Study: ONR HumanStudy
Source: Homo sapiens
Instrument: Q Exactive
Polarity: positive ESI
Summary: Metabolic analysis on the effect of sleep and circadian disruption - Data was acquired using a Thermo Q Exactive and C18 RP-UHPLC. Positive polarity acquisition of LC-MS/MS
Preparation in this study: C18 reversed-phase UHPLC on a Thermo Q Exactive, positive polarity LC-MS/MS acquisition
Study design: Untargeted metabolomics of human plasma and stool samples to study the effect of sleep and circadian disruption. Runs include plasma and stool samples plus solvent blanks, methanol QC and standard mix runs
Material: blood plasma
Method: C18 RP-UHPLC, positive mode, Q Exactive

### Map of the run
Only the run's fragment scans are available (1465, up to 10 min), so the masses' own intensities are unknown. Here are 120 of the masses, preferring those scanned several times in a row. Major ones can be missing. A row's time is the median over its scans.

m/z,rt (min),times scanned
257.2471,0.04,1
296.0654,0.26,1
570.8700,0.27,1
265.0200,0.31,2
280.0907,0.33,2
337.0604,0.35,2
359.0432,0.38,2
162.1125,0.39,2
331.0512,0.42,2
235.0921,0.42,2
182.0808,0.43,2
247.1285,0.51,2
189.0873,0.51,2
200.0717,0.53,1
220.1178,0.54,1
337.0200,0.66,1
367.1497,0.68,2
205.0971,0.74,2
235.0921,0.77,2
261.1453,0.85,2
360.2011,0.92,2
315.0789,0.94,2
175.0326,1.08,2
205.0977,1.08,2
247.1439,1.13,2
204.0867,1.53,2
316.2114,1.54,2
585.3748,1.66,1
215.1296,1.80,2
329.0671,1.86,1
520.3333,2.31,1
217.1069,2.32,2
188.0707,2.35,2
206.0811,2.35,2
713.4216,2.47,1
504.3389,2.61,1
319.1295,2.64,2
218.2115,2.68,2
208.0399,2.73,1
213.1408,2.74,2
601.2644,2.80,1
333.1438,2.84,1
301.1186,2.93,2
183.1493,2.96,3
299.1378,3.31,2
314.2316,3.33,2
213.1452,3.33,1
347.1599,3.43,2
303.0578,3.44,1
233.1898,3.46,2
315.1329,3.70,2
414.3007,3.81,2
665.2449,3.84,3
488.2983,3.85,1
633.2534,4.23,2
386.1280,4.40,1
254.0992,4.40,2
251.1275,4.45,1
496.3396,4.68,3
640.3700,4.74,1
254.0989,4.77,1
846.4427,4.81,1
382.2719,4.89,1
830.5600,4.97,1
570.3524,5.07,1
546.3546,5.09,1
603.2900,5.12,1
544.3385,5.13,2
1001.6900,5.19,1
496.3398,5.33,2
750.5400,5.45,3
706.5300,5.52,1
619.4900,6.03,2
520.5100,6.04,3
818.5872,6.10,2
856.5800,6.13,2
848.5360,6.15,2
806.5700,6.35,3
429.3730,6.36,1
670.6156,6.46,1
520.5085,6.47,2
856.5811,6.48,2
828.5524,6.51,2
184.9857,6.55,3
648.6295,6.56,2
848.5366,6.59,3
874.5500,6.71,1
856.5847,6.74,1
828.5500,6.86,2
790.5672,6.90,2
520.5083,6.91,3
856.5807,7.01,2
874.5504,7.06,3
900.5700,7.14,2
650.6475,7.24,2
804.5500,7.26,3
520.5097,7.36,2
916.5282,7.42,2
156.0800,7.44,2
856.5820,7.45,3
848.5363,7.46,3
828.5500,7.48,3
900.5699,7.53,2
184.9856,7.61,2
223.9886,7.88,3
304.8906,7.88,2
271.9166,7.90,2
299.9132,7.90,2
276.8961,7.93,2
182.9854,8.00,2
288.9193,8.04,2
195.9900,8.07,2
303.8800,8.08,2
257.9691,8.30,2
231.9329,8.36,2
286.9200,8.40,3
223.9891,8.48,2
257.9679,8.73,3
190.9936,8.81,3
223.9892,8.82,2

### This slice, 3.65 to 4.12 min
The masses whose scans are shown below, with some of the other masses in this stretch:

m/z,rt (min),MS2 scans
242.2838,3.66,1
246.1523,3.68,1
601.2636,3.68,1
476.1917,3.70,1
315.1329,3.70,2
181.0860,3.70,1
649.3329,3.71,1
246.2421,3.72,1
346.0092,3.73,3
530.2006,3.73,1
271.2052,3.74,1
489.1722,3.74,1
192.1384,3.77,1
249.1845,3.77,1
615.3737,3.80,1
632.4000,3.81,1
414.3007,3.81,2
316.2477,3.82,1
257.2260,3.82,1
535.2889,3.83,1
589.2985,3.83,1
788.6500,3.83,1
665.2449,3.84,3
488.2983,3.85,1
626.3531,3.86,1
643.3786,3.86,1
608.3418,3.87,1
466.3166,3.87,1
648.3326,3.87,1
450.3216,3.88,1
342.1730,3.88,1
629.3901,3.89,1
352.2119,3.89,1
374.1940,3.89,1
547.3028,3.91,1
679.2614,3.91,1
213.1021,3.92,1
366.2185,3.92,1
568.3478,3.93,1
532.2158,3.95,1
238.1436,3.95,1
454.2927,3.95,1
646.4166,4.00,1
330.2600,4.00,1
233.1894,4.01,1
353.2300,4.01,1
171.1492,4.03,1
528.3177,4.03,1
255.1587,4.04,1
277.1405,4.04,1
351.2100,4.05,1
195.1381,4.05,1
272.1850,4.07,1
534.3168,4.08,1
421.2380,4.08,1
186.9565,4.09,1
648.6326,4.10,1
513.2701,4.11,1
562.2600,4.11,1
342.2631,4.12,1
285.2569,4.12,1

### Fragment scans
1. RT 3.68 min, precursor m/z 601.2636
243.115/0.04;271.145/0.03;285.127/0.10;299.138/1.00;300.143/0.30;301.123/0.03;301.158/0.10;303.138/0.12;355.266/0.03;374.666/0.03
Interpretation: Likely formula C33H36N4O7 ([M+H]+, ion C33H37N4O7+). Confidence 0.94.
Peak formulas, by exact mass: m/z 303.138 C21H19O2+; m/z 301.158 C22H21O+; m/z 299.138 C17H19N2O3+; m/z 285.127 C21H17O+

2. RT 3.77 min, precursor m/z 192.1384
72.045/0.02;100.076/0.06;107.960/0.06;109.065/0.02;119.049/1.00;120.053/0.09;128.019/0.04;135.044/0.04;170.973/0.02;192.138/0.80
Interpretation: Composition C12H18NO+; not identified further. Confidence 1.00.
Peak formulas, by exact mass: m/z 192.138 C12H18NO+ (precursor); m/z 119.049 C8H7O+; m/z 100.076 C5H10NO+

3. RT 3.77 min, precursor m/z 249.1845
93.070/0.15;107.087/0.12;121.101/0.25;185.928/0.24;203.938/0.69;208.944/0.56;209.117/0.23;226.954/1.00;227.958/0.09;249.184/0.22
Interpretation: Best ion formula, uncertain: C16H25O2+. Another ion of the same compound would help confirm this. Much of the strong signal is not assigned to this ion.

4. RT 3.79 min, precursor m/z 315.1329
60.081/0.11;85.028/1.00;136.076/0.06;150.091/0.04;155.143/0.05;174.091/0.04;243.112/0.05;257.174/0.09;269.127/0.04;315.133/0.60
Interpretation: Composition C17H19N2O4+; not identified further. Confidence 0.97.
Peak formulas, by exact mass: m/z 315.133 C17H19N2O4+ (precursor); m/z 243.112 C14H15N2O2+; m/z 174.091 C11H12NO+; m/z 136.076 C8H10NO+; m/z 85.028 C4H5O2+; m/z 60.081 C3H10N+

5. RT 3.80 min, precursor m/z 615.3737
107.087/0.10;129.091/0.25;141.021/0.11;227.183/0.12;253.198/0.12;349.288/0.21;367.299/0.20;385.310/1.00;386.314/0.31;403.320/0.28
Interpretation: Likely formula C32H54O11 ([M+H]+, ion C32H55O11+). Confidence 0.91.
Peak formulas, by exact mass: m/z 403.320 C26H43O3+; m/z 385.310 C26H41O2+; m/z 129.091 C7H13O2+

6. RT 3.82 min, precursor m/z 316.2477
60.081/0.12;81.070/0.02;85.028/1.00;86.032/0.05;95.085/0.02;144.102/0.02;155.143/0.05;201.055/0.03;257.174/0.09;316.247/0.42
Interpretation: C17H33NO4, seen as [M+H]+: CAR 10:0. The spectrum gives chain length, not branching or attachment site.
Peak formulas, by exact mass: m/z 316.247 C17H34NO4+ (precursor); m/z 257.174 C14H25O4+; m/z 155.143 C10H19O+; m/z 144.102 C7H14NO2+; m/z 95.085 C7H11+; m/z 85.028 C4H5O2+; m/z 81.070 C6H9+; m/z 60.081 C3H10N+

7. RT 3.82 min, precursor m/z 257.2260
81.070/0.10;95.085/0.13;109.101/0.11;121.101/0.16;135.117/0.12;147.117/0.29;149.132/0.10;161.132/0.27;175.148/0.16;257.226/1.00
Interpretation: Composition C19H29+; not identified further. Confidence 1.00.
Candidates, with the chance of each: 0.15 Androstane-3,17-diol, CC12CCC3C(CCC4CC(O)CCC43C)C1CCC2O as [M+H-2H2O]+; 0.09 CC12CCCC1C1CC=C3CC(O)CCC3(C)C1CC2 as [M+H-H2O]+; 0.09 CC12CCCC=C1CCC1C2CCC2(C)C(O)CCC12 as [M+H-H2O]+; 0.67 something else
Peak formulas, by exact mass: m/z 257.226 C19H29+ (precursor); m/z 175.148 C13H19+; m/z 161.132 C12H17+; m/z 149.132 C11H17+; m/z 147.117 C11H15+; m/z 135.117 C10H15+; m/z 121.101 C9H13+; m/z 109.101 C8H13+; m/z 95.085 C7H11+; m/z 81.070 C6H9+

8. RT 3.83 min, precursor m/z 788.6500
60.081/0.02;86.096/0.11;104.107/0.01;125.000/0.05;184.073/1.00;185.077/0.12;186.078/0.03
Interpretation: Lipid: PC O-37:1 (C45H90NO7P, [M+H]+). Only the total of carbons and double bonds is known.
Peak formulas, by exact mass: m/z 184.073 C5H15NO4P+; m/z 125.000 C2H6O4P+; m/z 86.096 C5H12N+

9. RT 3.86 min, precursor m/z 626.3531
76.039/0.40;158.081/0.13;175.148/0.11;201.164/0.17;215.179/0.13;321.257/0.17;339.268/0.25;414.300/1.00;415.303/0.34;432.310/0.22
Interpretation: Likely formula C32H51NO11 ([M+H]+, ion C32H52NO11+). Confidence 0.96.
Candidates for C32H51NO11 [M+H]+, with the chance of each: 0.17 Glycochenodeoxycholic acid 3-glucuronide, CC(CCC(=O)NCC(=O)O)C1CCC2C3C(O)CC4CC(OC5OC(C(=O)O)C(O)C(O)C5O)CCC4(C)C3CCC12C; 0.12 CC(CCC(=O)NCC(=O)O)C1CCC2C3CCC4CC(OC5OC(C(=O)O)C(O)C(O)C5O)CCC4(C)C3CC(O)C12C (in silico); 0.71 something else
Peak formulas, by exact mass: m/z 432.310 C26H42NO4+; m/z 414.300 C26H40NO3+; m/z 339.268 C24H35O+; m/z 321.257 C24H33+; m/z 215.179 C16H23+; m/z 201.164 C15H21+; m/z 175.148 C13H19+; m/z 158.081 C7H12NO3+; m/z 76.039 C2H6NO2+

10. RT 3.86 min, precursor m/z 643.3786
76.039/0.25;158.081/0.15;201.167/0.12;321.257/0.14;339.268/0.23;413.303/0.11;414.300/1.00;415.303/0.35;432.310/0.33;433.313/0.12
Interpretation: Elutes with scan 9, and together they fit one molecule, C32H51NO11, as [M+H]+ there and [M+NH4]+ here. That would make the ion C32H55N2O11+.
Peak formulas, by exact mass: m/z 432.310 C26H42NO4+; m/z 414.300 C26H40NO3+; m/z 339.268 C24H35O+; m/z 321.257 C24H33+; m/z 158.081 C7H12NO3+; m/z 76.039 C2H6NO2+

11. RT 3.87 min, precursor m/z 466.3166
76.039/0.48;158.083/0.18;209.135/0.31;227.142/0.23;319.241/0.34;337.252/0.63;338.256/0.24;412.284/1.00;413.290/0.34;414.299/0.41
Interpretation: Tentative: glycocholic acid (C26H43NO6, [M+H]+), CC(CCC(=O)NCC(=O)O)C1CCC2C3C(O)CC4CC(O)CCC4(C)C3CC(O)C12C, or a close isomer.
Peak formulas, by exact mass: m/z 412.284 C26H38NO3+; m/z 337.252 C24H33O+; m/z 319.241 C24H31+; m/z 227.142 C16H19O+; m/z 76.039 C2H6NO2+

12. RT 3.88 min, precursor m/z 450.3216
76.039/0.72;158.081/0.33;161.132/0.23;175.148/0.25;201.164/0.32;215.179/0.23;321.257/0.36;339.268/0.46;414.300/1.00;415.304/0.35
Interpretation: Putatively Glycoursodeoxycholic acid (C26H43NO5, [M+H]+): CC(CCC(=O)NCC(=O)O)C1CCC2C3C(O)CC4CC(O)CCC4(C)C3CCC12C Stereochemistry is not determined.
Peak formulas, by exact mass: m/z 414.300 C26H40NO3+; m/z 339.268 C24H35O+; m/z 321.257 C24H33+; m/z 215.179 C16H23+; m/z 201.164 C15H21+; m/z 175.148 C13H19+; m/z 161.132 C12H17+; m/z 158.081 C7H12NO3+; m/z 76.039 C2H6NO2+

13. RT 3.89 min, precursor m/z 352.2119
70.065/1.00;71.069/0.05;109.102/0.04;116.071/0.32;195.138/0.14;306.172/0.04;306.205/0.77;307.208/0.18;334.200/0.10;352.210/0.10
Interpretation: Likely formula C19H29NO5 ([M+H]+, ion C19H30NO5+). Confidence 0.97.
Peak formulas, by exact mass: m/z 352.210 C19H30NO5+ (precursor); m/z 334.200 C19H28NO4+; m/z 306.205 C18H28NO3+; m/z 195.138 C12H19O2+; m/z 116.071 C5H10NO2+; m/z 70.065 C4H8N+

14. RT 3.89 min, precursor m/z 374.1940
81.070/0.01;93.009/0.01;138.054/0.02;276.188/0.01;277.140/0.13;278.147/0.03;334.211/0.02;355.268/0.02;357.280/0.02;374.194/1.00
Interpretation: Comes out with scan 13, and together they fit one molecule, C19H29NO5, as [M+H]+ there and [M+Na]+ here. That would make the ion C19H29NNaO5+.
Candidates for C19H29NO5 [M+Na]+, with the chance of each: 0.34 dipivefrin, CNCC(O)c1ccc(OC(=O)C(C)(C)C)c(OC(=O)C(C)(C)C)c1; 0.66 something else
Peak formulas, by exact mass: m/z 374.194 C19H29NNaO5+ (precursor); m/z 277.140 C14H22NaO4+; m/z 81.070 C6H9+

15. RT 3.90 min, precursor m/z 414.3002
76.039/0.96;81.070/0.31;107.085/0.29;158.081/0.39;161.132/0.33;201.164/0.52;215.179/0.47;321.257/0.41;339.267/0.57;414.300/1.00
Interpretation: Comes out with scan 12, and together they fit one molecule, C26H43NO5, as [M+H]+ there and [M+H-2H2O]+ here. That would make the ion C26H40NO3+.
Peak formulas, by exact mass: m/z 414.300 C26H40NO3+ (precursor); m/z 339.267 C24H35O+; m/z 321.257 C24H33+; m/z 215.179 C16H23+; m/z 201.164 C15H21+; m/z 161.132 C12H17+; m/z 158.081 C7H12NO3+; m/z 107.085 C8H11+; m/z 81.070 C6H9+; m/z 76.039 C2H6NO2+

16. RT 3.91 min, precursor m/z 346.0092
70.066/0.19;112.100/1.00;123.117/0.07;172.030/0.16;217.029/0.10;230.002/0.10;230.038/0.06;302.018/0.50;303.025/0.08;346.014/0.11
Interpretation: Losses from the precursor: CO2 to 302.018. By mass alone: 123.117 C9H15+, 70.066 C4H8N+. Possible markers: 70.066 (proline immonium). No confident formula. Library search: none.

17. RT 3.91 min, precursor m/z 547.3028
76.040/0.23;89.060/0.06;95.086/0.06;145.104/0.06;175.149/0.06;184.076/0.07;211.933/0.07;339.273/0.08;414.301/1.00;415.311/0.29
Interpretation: Likely formula C26H43NO8S ([M+NH4]+, ion C26H47N2O8S+). Confidence 0.96.
Candidates for C26H43NO8S [M+NH4]+, with the chance of each: 0.21 CC(CCC(=O)NCC(=O)O)C1CCC2C3C(O)CC4CC(OS(=O)(=O)O)CCC4(C)C3CCC12C; 0.10 glycochenodeoxycholic acid 7-sulfate, CC(CCC(=O)NCC(=O)O)C1CCC2C3C(OS(=O)(=O)O)CC4CC(O)CCC4(C)C3CCC12C; 0.05 glycodeoxycholic acid 3-sulfate, CC(CCC(=O)NCC(=O)O)C1CCC2C3CCC4CC(OS(=O)(=O)O)CCC4(C)C3CC(O)C12C; 0.64 something else
Peak formulas, by exact mass: m/z 414.301 C23H44NO3S+; m/z 339.273 C21H39OS+; m/z 184.076 C12H10NO+; m/z 175.149 C13H19+; m/z 145.104 C8H17S+; m/z 95.086 C7H11+; m/z 89.060 C4H9O2+; m/z 76.040 C2H6NO2+

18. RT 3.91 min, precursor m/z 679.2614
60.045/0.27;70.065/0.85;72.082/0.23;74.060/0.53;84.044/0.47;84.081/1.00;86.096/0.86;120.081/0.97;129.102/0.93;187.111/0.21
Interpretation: By mass alone: 120.081 C8H10N+, 86.096 C5H12N+, 84.081 C5H10N+, 84.044 C4H6NO+, 74.060 C3H8NO+, 72.082 C4H10N+, 70.065 C4H8N+, 60.045 C2H6NO+. Possible markers: 120.081 (phenylalanine immonium), 84.081 (lysine or pipecolate immonium), 84.044 (glutamate or glutamine fragment). No confident formula. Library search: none.

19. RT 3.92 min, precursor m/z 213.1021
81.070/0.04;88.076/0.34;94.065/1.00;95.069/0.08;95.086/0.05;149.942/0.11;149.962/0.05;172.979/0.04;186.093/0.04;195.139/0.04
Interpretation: 1,3-Diphenylurea, O=C(Nc1ccccc1)Nc1ccccc1; C13H12N2O, [M+H]+. No standard was run. Confidence 0.94. Class: Benzene and substituted derivatives.
Candidates for C13H12N2O [M+H]+, with the chance of each: 0.94 1,3-Diphenylurea, O=C(Nc1ccccc1)Nc1ccccc1; 0.06 something else
Peak formulas, by exact mass: m/z 94.065 C6H8N+; m/z 81.070 C6H9+

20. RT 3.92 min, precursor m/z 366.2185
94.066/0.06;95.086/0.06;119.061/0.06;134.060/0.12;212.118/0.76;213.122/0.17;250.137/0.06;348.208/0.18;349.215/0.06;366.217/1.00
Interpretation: Likely formula C22H27N3O2 ([M+H]+, ion C22H28N3O2+). Confidence 0.87. Class: Benzene and substituted derivatives.
Peak formulas, by exact mass: m/z 366.217 C22H28N3O2+ (precursor); m/z 348.208 C22H26N3O+; m/z 212.118 C13H14N3+; m/z 134.060 C8H8NO+; m/z 95.086 C7H11+; m/z 94.066 C6H8N+

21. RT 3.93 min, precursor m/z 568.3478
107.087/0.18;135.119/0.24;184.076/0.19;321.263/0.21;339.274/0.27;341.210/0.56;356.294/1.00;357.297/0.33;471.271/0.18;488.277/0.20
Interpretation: Best ion formula, uncertain: C30H50NO9+. Confidence 0.51.
Peak formulas, by exact mass: m/z 488.277 C28H40O7+•; m/z 471.271 C28H39O6+; m/z 356.294 C24H38NO+; m/z 321.263 C17H37O5+; m/z 184.076 C12H10NO+

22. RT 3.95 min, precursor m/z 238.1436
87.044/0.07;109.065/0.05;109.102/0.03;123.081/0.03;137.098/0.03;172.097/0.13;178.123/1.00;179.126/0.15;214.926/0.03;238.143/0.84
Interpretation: Likely formula C13H19NO3 ([M+H]+, ion C13H20NO3+). Confidence 0.82.
Candidates for C13H19NO3 [M+H]+, with the chance of each: 0.11 CC(=O)OCCN1C2C=CC1C(C)C(=O)C2C; 0.89 something else
Peak formulas, by exact mass: m/z 238.143 C13H20NO3+ (precursor); m/z 178.123 C11H16NO+; m/z 172.097 C8H14NO3+; m/z 109.065 C7H9O+; m/z 87.044 C4H7O2+

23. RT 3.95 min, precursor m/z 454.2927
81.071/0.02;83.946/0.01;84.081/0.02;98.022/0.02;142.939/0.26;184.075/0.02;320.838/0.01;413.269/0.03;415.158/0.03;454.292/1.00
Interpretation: Composition C26H41NNaO4+; not identified further. Another ion of the same compound would help confirm this.

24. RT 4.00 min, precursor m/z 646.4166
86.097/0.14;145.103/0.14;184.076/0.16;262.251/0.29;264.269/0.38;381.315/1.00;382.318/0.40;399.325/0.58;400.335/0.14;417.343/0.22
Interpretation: Best ion formula, uncertain: C33H60NO11+.

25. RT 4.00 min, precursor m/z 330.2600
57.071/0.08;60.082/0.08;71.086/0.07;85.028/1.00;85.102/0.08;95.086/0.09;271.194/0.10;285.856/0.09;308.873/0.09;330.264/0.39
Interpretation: By mass alone: 95.086 C7H11+, 85.102 C6H13+, 85.028 C4H5O2+, 71.086 C5H11+, 60.082 C3H10N+, 57.071 C4H9+. Possible markers: 85.028 (the acylcarnitine marker). No confident formula. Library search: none.

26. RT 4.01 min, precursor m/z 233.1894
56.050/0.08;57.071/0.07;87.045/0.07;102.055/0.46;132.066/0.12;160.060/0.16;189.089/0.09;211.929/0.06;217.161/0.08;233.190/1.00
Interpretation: By mass alone: 57.071 C4H9+. No confident formula. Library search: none.

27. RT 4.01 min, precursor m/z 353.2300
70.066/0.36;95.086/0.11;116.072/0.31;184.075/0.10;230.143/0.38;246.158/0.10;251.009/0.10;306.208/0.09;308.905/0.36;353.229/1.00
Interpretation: By mass alone: 95.086 C7H11+, 70.066 C4H8N+. Possible markers: 70.066 (proline immonium). No confident formula. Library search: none.

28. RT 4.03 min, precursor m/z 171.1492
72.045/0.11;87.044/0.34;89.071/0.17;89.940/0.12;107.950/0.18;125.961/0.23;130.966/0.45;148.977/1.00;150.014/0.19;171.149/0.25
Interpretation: Best ion formula, uncertain: C9H19N2O+. Much of the strong signal is not assigned to this ion.

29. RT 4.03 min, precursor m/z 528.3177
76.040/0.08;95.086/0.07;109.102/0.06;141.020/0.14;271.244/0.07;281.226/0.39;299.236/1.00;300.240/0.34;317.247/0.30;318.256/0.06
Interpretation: Likely formula C27H42O9 ([M+NH4]+, ion C27H46NO9+). Confidence 0.94. Class: Steroids and steroid derivatives.
Candidates for C27H42O9 [M+NH4]+, with the chance of each: 0.41 17alpha-hydroxypregnanolone glucuronide, CC(=O)C1(O)CCC2C3CCC4CC(OC5OC(C(=O)O)C(O)C(O)C5O)CCC4(C)C3CCC21C; 0.03 CC12CCC(OC3OC(C(=O)O)C(O)C(O)C3O)CC1CCC1C2CCC2(C)C(C(=O)CO)CCC12; 0.03 CC12CCC(O)CC1CCC1C2CCC2(C)C(C(=O)COC3OC(C(=O)O)C(O)C(O)C3O)CCC12; 0.53 something else
Peak formulas, by exact mass: m/z 317.247 C21H33O2+; m/z 299.236 C21H31O+; m/z 281.226 C21H29+; m/z 109.102 C8H13+; m/z 95.086 C7H11+

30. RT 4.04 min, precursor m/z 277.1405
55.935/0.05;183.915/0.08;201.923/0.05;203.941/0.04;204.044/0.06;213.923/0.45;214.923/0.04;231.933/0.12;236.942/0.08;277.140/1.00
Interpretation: Composition C14H22NaO4+; not identified further. Another ion of the same compound would help confirm this.

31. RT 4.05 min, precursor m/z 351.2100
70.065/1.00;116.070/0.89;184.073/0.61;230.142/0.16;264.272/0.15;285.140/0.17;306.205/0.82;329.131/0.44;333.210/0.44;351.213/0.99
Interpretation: By mass alone: 116.070 C5H10NO2+, 70.065 C4H8N+. Possible markers: 70.065 (proline immonium). No confident formula. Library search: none.

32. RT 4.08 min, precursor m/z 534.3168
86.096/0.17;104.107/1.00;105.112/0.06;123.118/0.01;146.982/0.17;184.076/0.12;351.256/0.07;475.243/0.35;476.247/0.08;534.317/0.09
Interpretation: Tentatively the lipid LPC 16:0;O (C24H50NO8P, [M+Na]+). Confidence 0.97.
Peak formulas, by exact mass: m/z 534.317 C24H50NNaO8P+ (precursor); m/z 475.243 C21H41NaO8P+; m/z 184.076 C12H10NO+; m/z 146.982 C2H5NaO4P+; m/z 104.107 C5H14NO+; m/z 86.096 C5H12N+

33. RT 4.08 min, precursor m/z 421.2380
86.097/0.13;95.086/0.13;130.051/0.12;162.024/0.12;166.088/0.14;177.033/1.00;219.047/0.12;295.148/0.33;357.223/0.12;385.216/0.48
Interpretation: Losses from the precursor: 2 H2O to 385.216, CH2O2 + H2O to 357.223. By mass alone: 95.086 C7H11+, 86.097 C5H12N+. No confident formula. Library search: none.

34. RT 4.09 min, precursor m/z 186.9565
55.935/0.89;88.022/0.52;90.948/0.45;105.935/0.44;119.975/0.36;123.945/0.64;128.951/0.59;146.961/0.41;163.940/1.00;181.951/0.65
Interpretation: Reads as inorganic or metal-containing ion. Confidence 0.80.

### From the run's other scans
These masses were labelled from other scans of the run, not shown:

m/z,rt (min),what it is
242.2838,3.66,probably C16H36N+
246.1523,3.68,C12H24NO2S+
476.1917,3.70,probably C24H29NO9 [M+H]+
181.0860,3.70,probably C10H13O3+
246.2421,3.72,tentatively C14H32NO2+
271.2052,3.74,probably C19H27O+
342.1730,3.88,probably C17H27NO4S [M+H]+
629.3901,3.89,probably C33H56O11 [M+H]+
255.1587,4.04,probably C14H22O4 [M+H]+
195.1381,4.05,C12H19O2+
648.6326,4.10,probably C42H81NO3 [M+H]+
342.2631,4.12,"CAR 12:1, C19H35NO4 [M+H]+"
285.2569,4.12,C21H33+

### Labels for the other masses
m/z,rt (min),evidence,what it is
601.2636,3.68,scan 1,probably C33H36N4O7 [M+H]+
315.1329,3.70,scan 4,C17H19N2O4+
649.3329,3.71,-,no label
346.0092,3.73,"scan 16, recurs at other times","no label (perhaps background, or a peak's tail)"
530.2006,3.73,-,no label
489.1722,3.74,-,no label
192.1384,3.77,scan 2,C12H18NO+
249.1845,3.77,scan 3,tentatively C16H25O2+ (the spectrum may be mixed)
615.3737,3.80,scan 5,probably C32H54O11 [M+H]+
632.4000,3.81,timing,probably [M+NH4]+ of the molecule that gives 615.3737 (C32H54O11)
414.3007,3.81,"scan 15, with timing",probably [M+H-2H2O]+ of the molecule that gives 450.3216 (putatively Glycoursodeoxycholic acid)
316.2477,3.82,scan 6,"putatively CAR 10:0, C17H33NO4 [M+H]+"
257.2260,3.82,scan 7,C19H29+
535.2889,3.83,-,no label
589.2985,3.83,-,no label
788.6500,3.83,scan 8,"PC O-37:1, C45H90NO7P [M+H]+"
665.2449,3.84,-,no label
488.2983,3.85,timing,probably [M+Na]+ of the molecule that gives 466.3166 (tentatively glycocholic acid or an isomer)
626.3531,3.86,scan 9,probably C32H51NO11 [M+H]+
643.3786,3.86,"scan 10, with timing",probably [M+NH4]+ of the molecule that gives 626.3531 (C32H51NO11)
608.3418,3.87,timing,probably [M+H-H2O]+ of the molecule that gives 626.3531 (C32H51NO11)
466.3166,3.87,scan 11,"tentatively glycocholic acid or an isomer, C26H43NO6 [M+H]+"
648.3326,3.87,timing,probably [M+Na]+ of the molecule that gives 626.3531 (C32H51NO11)
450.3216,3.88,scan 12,"putatively Glycoursodeoxycholic acid, C26H43NO5 [M+H]+"
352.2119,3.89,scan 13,probably C19H29NO5 [M+H]+
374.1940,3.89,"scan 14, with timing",probably [M+Na]+ of the molecule that gives 352.2119 (C19H29NO5)
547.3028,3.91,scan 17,probably C26H43NO8S [M+NH4]+
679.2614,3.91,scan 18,no label
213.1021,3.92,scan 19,"1,3-Diphenylurea, C13H12N2O [M+H]+, usually a lab contaminant"
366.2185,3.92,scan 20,probably C22H27N3O2 [M+H]+
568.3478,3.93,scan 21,tentatively C30H50NO9+
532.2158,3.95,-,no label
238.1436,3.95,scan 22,probably C13H19NO3 [M+H]+
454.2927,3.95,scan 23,probably C26H41NNaO4+
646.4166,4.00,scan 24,tentatively C33H60NO11+
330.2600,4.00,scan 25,no label
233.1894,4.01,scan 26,no label
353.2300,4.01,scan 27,no label
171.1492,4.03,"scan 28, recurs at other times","tentatively C9H19N2O+ (the spectrum may be mixed) (perhaps background, or a peak's tail)"
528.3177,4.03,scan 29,probably C27H42O9 [M+NH4]+
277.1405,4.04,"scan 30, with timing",probably [M+Na]+ of the molecule that gives 255.1587 (C14H22O4)
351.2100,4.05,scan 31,no label
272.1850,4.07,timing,probably [M+NH4]+ of the molecule that gives 255.1587 (C14H22O4)
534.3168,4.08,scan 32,"tentatively LPC 16:0;O, C24H50NO8P [M+Na]+"
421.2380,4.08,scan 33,no label
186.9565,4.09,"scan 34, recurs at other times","probably an inorganic or metal-containing ion (perhaps background, or a peak's tail)"
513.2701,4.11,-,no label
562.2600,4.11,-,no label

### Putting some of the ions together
- At 3.80 min, 2 masses probably come from one molecule, C32H54O11: 615.3737 [M+H]+ and 632.4000 [M+NH4]+.
- At 3.86 min, 4 masses probably come from one molecule, C32H51NO11: 626.3531 [M+H]+, 648.3326 [M+Na]+, 643.3786 [M+NH4]+ and 608.3418 [M+H-H2O]+.
- At 3.87 min, 2 masses probably come from one molecule, tentatively glycocholic acid or an isomer (C26H43NO6): 466.3166 [M+H]+ and 488.2983 [M+Na]+.
- At 3.88 min, 2 masses probably come from one molecule, putatively Glycoursodeoxycholic acid (C26H43NO5): 450.3216 [M+H]+ and 414.3007 [M+H-2H2O]+.
- At 3.89 min, 2 masses probably come from one molecule, C19H29NO5: 352.2119 [M+H]+ and 374.1940 [M+Na]+.
- At 4.04 min, 3 masses probably come from one molecule, C14H22O4: 255.1587 [M+H]+, 277.1405 [M+Na]+ and 272.1850 [M+NH4]+.